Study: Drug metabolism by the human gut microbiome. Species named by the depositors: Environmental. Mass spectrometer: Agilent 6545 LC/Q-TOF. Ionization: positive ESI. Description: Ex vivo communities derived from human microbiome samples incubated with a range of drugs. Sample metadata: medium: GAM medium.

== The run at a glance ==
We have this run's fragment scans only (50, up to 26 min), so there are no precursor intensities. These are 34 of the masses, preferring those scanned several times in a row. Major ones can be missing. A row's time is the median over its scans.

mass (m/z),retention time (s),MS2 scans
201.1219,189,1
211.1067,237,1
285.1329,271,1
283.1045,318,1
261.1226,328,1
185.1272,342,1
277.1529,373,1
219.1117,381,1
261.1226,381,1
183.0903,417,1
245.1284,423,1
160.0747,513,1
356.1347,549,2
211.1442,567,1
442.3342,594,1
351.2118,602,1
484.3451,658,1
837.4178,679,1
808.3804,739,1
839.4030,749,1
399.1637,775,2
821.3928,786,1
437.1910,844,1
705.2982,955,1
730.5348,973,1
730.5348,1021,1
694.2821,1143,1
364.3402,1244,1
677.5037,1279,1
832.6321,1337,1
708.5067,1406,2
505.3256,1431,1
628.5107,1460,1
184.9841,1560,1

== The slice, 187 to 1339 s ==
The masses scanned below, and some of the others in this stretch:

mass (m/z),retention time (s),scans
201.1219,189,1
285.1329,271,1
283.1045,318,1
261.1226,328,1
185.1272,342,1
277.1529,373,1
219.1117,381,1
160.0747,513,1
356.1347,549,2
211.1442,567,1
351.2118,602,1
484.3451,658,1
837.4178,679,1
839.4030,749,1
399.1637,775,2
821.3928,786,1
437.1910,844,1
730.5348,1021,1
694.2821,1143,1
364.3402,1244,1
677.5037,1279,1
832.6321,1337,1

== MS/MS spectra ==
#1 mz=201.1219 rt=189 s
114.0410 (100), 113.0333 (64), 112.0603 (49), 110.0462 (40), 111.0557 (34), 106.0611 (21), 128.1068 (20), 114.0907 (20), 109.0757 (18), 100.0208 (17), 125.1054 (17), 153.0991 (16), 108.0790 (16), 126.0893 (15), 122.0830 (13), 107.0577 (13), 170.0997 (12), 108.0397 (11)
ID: Tentative composition C9H17N2O3+. This spectrum alone may not be enough to confirm it.
Peaks: 108.0790 C7H10N+ loss of C2H7NO3 | 109.0757 C6H9N2+ loss of C3H8O3 | 111.0557 C5H7N2O+ loss of C4H10O2 | 113.0333 C4H5N2O2+ loss of C5H12O | 114.0907 C6H12NO+ loss of C3H5NO2 | 128.1068 C7H14NO+ loss of C2H3NO2

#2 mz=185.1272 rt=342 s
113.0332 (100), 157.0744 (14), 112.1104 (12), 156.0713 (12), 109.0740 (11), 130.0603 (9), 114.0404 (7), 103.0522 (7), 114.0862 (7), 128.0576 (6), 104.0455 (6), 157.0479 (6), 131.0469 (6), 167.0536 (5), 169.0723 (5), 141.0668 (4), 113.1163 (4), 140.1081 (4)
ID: By mass alone: 113.0332 C4H5N2O2+, 112.1104 C7H14N+.

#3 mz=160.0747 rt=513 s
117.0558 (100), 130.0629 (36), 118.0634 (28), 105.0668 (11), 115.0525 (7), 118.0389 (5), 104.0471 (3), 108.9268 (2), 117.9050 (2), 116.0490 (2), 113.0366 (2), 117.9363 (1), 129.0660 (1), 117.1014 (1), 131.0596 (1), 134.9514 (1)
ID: Precursor loses CH2O to 130.0629, C2H2O to 118.0634.

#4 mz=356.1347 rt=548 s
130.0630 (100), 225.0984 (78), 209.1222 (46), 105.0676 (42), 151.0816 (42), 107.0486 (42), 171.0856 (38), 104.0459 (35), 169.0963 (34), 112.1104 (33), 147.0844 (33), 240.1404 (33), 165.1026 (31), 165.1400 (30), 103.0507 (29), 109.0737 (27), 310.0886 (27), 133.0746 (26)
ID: By mass alone: 171.0856 C6H11N4O2+, 112.1104 C7H14N+.

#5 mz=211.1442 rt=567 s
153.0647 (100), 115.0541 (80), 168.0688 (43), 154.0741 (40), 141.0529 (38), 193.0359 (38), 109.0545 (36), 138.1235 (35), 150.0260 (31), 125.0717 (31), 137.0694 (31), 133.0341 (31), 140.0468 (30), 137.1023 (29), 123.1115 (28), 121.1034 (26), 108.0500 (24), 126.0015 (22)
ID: Tentative composition C11H19N2O2+. Some main peaks are unassigned, so the spectrum may be mixed.

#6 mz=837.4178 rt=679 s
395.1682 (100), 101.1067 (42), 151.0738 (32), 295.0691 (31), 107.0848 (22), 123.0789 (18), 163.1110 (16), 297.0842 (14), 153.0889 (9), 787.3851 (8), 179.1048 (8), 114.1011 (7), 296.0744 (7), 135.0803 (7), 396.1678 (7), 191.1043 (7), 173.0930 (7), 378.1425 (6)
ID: By mass alone: 114.1011 C5H12N3+, 101.1067 C5H13N2+.

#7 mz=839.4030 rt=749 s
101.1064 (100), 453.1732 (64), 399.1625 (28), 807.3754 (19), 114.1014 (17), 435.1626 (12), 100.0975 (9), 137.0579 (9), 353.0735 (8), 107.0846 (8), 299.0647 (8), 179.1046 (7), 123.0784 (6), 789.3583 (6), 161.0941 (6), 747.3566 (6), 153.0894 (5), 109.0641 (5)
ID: Tentative composition C43H59N4O13+.
Peaks: 101.1064 C5H13N2+ | 107.0846 C8H11+ | 109.0641 C7H9O+ | 114.1014 C5H12N3+ | 153.0894 C9H13O2+ | 299.0647 C15H11N2O5+ | 747.3566 C40H51N4O10+ loss of C3H8O3 | 807.3754 C42H55N4O12+ loss of CH4O
Structure candidates for C43H58N4O13 [M+H]+, most likely first: 20% COC1C=COC2(C)Oc3c(C)c(O)c4c(O)c(c(C=[N+]([O-])N5CCN(C)CC5)c(O)c4c3C2=O)NC(=O)C(C)=CC=CC(C)C(O)C(C)C(O)C(C)C(OC(C)=O)C1C | 5% COC1C=COC2(C)Oc3c(C)c(O)c4c(O)c(c(C=NN5CCN(C)CC5)c(O)c4c3C2=O)NC(=O)C(C)=CC=CC(C)C(O)C(C)(O)C(O)C(C)C(OC(C)=O)C1C | 4% COC1C=COC2(C)Oc3c(C)c(O)c4c(O)c(c(C=NN5CCN(C)CC5)c(O)c4c3C2=O)NC(=O)C(C)=CC(C)=CC(C)C(O)C(O)C(O)C(C)C(OC(C)=O)C1C | 4% COC1C=COC2(C)Oc3c(C)c(O)c4c(O)c(c(C=NN5CCN(C)CC5)c(O)c4c3C2=O)NC(=O)C(CO)=CC=CC(C)C(O)C(C)C(O)C(C)C(OC(C)=O)C1C | 3% COC1C=COC2(C)Oc3c(C)c(O)c4c(O)c(c(C=NN5CCN(C)CC5)c(O)c4c3C2=O)NC(=O)C(C)=CC2OC2C(C)C(O)C(C)C(O)C(C)C(OC(C)=O)C1C | 64% none of these

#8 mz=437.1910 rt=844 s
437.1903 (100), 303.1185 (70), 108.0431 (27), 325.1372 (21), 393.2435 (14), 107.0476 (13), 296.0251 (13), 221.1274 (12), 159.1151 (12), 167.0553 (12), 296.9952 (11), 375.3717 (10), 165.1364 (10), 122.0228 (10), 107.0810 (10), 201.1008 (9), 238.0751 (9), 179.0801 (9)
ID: Unknown.

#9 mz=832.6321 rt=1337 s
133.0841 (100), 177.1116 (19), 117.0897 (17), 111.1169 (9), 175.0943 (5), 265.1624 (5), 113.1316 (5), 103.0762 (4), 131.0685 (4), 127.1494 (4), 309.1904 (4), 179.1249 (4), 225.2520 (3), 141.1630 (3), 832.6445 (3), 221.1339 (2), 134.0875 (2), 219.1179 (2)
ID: [M+NH4]+ of C42H86O14; a weak lead is CCCCCCCCCCCCCCCCOCCOCCOCCOCCOCCOCCOCCOCCOCCOCCOCCOCCOCCO or something close to it. Class: Organooxygen compounds.
Peaks: 103.0762 C5H11O2+ | 111.1169 C8H15+ | 113.1316 C8H17+ | 117.0897 C6H13O2+ | 131.0685 C6H11O3+ | 133.0841 C6H13O3+ | 175.0943 C8H15O4+ | 177.1116 C8H17O4+ | 265.1624 C12H25O6+ | 309.1904 C14H29O7+

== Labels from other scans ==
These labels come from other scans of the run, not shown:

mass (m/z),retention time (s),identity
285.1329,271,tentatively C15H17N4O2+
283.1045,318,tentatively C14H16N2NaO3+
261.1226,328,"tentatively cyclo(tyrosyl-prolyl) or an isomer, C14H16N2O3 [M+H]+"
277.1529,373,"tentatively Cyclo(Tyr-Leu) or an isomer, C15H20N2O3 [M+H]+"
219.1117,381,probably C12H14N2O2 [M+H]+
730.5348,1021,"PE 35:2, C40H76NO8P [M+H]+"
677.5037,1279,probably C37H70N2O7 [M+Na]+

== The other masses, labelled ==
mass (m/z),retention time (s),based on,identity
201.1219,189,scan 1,tentatively C9H17N2O3+
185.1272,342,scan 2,unlabelled
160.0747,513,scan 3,unlabelled
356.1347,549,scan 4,unlabelled
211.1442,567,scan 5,tentatively C11H19N2O2+ (the spectrum may be mixed)
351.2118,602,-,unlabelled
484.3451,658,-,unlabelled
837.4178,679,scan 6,unlabelled
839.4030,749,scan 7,tentatively C43H59N4O13+
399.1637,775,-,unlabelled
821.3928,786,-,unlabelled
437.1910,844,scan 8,unlabelled
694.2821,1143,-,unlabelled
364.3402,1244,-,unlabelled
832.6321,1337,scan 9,"tentatively CCCCCCCCCCCCCCCCOCCOCCOCCOCCOCCOCCOCCOCCOCCOCCOCCOCCOCCO or an isomer, C42H86O14 [M+NH4]+, usually a lab contaminant"